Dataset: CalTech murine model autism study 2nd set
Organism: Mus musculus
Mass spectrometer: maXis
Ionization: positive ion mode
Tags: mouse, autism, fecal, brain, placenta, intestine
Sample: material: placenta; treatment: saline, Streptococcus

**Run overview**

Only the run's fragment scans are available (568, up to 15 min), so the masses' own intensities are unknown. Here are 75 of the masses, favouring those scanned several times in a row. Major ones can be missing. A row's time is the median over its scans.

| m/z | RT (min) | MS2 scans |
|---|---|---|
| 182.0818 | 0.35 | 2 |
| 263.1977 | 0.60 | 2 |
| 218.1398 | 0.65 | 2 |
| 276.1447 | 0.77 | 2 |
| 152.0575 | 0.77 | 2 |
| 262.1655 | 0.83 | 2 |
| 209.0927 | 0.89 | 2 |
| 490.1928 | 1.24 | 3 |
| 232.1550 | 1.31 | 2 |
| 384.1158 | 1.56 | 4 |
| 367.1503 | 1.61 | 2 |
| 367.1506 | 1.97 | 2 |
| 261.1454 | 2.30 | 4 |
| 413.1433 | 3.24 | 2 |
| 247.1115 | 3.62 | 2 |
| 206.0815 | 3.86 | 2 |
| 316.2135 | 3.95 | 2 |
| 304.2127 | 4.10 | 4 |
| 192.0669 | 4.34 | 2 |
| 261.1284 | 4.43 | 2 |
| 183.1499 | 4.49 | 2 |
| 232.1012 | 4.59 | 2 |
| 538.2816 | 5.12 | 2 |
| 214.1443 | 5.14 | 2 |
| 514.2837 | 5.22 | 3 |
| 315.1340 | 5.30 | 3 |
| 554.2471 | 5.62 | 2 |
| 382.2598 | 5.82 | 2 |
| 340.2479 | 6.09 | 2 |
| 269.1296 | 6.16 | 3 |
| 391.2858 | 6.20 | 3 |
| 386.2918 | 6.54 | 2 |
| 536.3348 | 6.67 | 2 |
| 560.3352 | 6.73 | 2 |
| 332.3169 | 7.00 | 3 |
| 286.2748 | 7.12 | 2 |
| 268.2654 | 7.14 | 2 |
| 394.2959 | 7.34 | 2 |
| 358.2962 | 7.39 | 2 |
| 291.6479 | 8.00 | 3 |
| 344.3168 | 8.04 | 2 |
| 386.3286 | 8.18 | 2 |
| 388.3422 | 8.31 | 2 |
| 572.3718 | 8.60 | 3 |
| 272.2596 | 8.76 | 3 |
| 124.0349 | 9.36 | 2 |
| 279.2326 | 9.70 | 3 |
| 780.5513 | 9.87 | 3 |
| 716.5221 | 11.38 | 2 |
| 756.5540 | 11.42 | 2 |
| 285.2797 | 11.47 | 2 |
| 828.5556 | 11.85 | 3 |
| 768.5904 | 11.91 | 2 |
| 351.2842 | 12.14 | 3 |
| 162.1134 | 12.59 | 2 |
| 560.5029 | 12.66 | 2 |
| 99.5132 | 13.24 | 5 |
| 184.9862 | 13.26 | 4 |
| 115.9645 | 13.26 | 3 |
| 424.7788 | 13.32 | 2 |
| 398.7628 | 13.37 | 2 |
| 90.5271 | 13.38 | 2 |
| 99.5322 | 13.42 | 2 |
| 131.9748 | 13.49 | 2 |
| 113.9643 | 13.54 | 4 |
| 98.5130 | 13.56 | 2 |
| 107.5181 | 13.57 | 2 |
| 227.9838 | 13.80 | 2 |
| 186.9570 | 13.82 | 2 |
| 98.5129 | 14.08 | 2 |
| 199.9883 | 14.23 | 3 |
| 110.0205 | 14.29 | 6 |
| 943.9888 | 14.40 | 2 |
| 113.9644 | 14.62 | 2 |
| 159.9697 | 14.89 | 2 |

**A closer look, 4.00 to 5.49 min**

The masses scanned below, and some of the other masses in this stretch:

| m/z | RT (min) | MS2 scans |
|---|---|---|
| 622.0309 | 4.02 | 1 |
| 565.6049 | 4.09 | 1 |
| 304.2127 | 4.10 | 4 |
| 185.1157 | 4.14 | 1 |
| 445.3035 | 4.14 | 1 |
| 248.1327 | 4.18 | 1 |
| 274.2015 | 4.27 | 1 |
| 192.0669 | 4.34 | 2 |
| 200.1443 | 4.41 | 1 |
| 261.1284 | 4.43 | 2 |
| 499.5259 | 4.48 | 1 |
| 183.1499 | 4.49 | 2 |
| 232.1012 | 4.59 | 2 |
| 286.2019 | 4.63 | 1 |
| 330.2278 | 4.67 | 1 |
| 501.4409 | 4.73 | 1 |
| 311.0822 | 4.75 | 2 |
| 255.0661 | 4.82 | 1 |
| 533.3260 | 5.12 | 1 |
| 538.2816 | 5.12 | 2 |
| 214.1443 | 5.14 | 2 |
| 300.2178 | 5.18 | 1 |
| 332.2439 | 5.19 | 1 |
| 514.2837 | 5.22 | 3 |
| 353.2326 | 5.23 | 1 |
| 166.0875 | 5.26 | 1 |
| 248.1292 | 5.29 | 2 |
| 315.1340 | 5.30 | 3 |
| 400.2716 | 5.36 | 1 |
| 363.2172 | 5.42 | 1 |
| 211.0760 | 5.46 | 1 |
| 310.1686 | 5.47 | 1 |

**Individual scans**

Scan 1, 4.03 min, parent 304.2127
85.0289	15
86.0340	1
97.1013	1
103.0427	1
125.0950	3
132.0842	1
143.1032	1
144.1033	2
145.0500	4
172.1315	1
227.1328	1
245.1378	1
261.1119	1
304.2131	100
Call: CAR 8:0;O, C15H29NO5, [M+H]+; acylcarnitine by its class-specific fragments.
Assigned peaks:
85.0289: C4H5O2+
144.1033: C7H14NO2+
145.0500: C6H9O4+
245.1378: C12H21O5+ (C3H9N lost)
304.2131: precursor

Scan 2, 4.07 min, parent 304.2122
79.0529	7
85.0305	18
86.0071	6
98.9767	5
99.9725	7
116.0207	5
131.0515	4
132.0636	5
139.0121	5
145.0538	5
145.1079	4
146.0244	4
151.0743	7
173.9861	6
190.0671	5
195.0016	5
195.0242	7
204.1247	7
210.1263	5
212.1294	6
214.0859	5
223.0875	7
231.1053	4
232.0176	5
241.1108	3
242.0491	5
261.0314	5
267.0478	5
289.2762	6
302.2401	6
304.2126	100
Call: Composition C15H30NO5+; not identified further. This scan alone may not settle the call.

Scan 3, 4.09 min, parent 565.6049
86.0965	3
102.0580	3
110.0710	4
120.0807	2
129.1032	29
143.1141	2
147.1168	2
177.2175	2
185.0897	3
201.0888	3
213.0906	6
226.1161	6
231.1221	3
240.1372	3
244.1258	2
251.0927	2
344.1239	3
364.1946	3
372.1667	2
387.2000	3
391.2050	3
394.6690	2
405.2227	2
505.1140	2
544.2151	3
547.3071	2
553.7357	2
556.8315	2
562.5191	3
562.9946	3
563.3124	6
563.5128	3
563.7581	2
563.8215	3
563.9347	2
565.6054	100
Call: Small ions: 147.1168 C11H15+, 129.1032 C6H13N2O+, 120.0807 C8H10N+, 110.0710 C5H8N3+, 86.0965 C5H12N+.

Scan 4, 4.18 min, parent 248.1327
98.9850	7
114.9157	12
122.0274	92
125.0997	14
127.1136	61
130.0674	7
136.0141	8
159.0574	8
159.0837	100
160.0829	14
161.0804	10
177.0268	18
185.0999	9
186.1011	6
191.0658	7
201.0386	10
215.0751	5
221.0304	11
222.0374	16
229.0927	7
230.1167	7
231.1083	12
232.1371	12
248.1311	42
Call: Tentative composition C11H22NO3S+.
Assigned peaks:
122.0274: C3H8NO2S+
159.0837: C8H15OS+ (C3H7NO2 lost)
185.0999: C10H17OS+ (CH5NO2 lost)
248.1311: precursor

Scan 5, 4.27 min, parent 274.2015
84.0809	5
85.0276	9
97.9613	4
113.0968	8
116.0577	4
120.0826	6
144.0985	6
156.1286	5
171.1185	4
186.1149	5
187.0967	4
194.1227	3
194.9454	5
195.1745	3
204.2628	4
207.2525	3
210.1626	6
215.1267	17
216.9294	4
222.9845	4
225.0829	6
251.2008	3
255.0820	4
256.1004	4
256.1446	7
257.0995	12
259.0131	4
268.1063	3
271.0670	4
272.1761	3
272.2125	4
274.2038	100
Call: Tentative composition C14H28NO4+.

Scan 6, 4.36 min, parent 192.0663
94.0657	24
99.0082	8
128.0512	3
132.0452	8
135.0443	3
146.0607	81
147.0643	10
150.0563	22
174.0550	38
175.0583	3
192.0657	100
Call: Likely formula C10H9NO3 ([M+H]+, ion C10H10NO3+).
Assigned peaks:
94.0657: C6H8N+ (C4H2O3 lost)
99.0082: C4H3O3+ (C6H7N lost)
132.0452: C8H6NO+ (C2H4O2 lost)
146.0607: C9H8NO+ (CH2O2 lost)
150.0563: C8H8NO2+ (C2H2O lost)
174.0550: C10H8NO2+ (H2O lost)
192.0657: precursor

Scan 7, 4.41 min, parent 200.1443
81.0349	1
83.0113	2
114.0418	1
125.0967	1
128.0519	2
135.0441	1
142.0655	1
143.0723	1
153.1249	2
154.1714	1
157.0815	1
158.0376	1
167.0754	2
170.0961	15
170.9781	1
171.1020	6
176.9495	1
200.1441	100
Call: Likely formula C14H17N ([M+H]+, ion C14H18N+).
Chance of each structure for C14H17N [M+H]+:
4a,9-dimethyl-3,4-dihydro-2H-carbazole, CN1C2=CCCCC2(C)c2ccccc21 0.09
2,4-dimethyl-8-propylquinoline, CCCc1cccc2c(C)cc(C)nc12 0.07
other 0.84
Assigned peaks:
142.0655: C10H8N+ (C4H10 lost)
170.0961: C12H12N+ (C2H6 lost)
200.1441: precursor

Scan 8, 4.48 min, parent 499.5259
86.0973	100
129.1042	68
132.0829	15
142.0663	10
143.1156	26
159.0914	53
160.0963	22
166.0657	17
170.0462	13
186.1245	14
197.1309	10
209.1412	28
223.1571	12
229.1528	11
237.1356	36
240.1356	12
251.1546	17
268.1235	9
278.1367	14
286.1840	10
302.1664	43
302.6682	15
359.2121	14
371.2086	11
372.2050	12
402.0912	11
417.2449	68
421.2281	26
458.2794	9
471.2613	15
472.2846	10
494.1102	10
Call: Small ions: 142.0663 C10H8N+, 86.0973 C5H12N+.

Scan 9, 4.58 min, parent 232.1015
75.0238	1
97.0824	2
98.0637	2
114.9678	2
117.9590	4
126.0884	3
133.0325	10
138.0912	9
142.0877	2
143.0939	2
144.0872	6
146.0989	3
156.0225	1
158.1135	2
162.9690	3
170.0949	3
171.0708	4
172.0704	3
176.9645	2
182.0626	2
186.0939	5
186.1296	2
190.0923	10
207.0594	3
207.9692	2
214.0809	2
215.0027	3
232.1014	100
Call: Tentative composition C10H18NO3S+. This scan alone may not settle the call.

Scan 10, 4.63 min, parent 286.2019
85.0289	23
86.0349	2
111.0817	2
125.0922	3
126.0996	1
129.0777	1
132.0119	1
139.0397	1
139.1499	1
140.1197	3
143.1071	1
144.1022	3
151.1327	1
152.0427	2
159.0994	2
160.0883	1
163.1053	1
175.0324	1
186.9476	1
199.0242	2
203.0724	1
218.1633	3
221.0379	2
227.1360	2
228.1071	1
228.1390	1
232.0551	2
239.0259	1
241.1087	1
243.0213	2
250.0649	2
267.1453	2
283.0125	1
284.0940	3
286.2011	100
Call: Composition C15H28NO4+; not identified further. Class: Fatty Acyls.
Assigned peaks:
85.0289: C4H5O2+
111.0817: C7H11O+
139.0397: C7H7O3+
143.1071: C8H15O2+
144.1022: C7H14NO2+
286.2011: precursor

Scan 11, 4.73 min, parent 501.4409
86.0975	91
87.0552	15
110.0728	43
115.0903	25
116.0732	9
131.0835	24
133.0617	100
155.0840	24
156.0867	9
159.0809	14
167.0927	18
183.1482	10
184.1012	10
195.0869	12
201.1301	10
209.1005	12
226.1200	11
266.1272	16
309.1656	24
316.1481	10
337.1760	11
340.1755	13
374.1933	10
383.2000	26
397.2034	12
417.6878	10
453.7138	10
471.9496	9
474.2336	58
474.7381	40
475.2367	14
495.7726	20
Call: Small ions: 87.0552 C3H7N2O+, 86.0975 C5H12N+.

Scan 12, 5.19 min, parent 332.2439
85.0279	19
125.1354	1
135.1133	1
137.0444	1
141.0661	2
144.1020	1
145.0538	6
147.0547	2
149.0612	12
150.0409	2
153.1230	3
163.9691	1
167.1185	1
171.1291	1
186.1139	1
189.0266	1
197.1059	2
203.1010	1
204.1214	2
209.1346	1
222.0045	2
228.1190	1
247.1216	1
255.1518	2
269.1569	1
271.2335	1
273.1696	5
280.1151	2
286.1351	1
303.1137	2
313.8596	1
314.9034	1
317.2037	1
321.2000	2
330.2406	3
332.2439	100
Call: acylcarnitine; CAR 10:0;O; C17H33NO5; [M+H]+.
Assigned peaks:
85.0279: C4H5O2+
137.0444: C4H9O5+
144.1020: C7H14NO2+
149.0612: C9H9O2+
150.0409: C4H8NO5+
186.1139: C9H16NO3+
273.1696: C14H25O5+ (C3H9N lost)
332.2439: precursor

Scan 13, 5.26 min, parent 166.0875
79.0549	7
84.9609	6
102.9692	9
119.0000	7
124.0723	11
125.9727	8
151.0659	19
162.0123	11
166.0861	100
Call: Tentative composition C9H12NO2+. This scan alone may not settle the call.

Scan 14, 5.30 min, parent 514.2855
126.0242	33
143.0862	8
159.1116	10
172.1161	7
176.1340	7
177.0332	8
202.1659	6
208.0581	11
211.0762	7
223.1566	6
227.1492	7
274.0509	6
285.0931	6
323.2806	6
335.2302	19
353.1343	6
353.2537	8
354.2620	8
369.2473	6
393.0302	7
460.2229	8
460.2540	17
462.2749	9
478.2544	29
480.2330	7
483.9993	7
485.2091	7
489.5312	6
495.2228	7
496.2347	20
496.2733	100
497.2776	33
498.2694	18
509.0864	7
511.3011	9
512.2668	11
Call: Tentative composition C26H44NO7S+. Class: Steroids and steroid derivatives.
Assigned peaks:
143.0862: C11H11+
172.1161: C9H18NS+
211.0762: C14H11O2+
369.2473: C21H37O3S+
460.2540: C26H38NO4S+ (3 H2O lost)
496.2733: C26H42NO6S+ (H2O lost)
498.2694: C26H42O7S+•

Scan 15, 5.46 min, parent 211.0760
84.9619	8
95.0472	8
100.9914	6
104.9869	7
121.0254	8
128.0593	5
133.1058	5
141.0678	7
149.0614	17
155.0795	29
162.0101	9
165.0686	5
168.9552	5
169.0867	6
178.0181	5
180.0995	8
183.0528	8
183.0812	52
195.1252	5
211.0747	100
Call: Tentative composition C14H11O2+.

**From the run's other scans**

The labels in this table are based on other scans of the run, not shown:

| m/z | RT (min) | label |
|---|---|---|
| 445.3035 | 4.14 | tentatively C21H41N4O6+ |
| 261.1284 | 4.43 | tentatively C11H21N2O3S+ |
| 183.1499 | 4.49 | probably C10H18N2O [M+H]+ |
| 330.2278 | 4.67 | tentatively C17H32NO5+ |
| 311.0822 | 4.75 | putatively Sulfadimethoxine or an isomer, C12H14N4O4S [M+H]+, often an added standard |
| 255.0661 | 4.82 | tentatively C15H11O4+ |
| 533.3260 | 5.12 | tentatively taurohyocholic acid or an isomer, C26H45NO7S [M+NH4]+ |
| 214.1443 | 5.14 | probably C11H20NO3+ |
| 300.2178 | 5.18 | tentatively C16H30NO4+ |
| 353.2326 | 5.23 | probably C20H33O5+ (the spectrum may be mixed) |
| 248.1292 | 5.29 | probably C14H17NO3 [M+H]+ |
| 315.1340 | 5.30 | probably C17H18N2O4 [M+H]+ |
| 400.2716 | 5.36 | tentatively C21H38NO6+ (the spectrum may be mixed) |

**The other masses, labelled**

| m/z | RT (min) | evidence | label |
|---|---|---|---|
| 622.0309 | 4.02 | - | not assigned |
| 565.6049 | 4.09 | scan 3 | not assigned |
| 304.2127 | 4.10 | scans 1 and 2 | CAR 8:0;O, C15H29NO5 [M+H]+ |
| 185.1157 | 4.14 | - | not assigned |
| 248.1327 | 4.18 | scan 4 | tentatively C11H22NO3S+ |
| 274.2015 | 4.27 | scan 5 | tentatively C14H28NO4+ |
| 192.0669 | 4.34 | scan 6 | probably C10H9NO3 [M+H]+ |
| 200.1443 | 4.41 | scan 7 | probably C14H17N [M+H]+ |
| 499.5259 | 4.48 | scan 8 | not assigned |
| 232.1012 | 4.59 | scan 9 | tentatively C10H18NO3S+ |
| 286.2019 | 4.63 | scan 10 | C15H28NO4+ |
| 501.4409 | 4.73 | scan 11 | not assigned |
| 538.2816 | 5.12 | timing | probably [M+Na]+ of the molecule that gives 533.3260 (tentatively taurohyocholic acid or an isomer) |
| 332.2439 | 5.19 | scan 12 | CAR 10:0;O, C17H33NO5 [M+H]+ |
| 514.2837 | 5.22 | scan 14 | tentatively C26H44NO7S+ |
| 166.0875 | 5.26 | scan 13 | tentatively C9H12NO2+ |
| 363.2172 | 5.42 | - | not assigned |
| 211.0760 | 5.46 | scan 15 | tentatively C14H11O2+ |
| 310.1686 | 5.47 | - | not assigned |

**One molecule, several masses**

- At 5.12 min, 2 masses probably come from one molecule, tentatively taurohyocholic acid or an isomer (C26H45NO7S): 533.3260 [M+NH4]+ and 538.2816 [M+Na]+.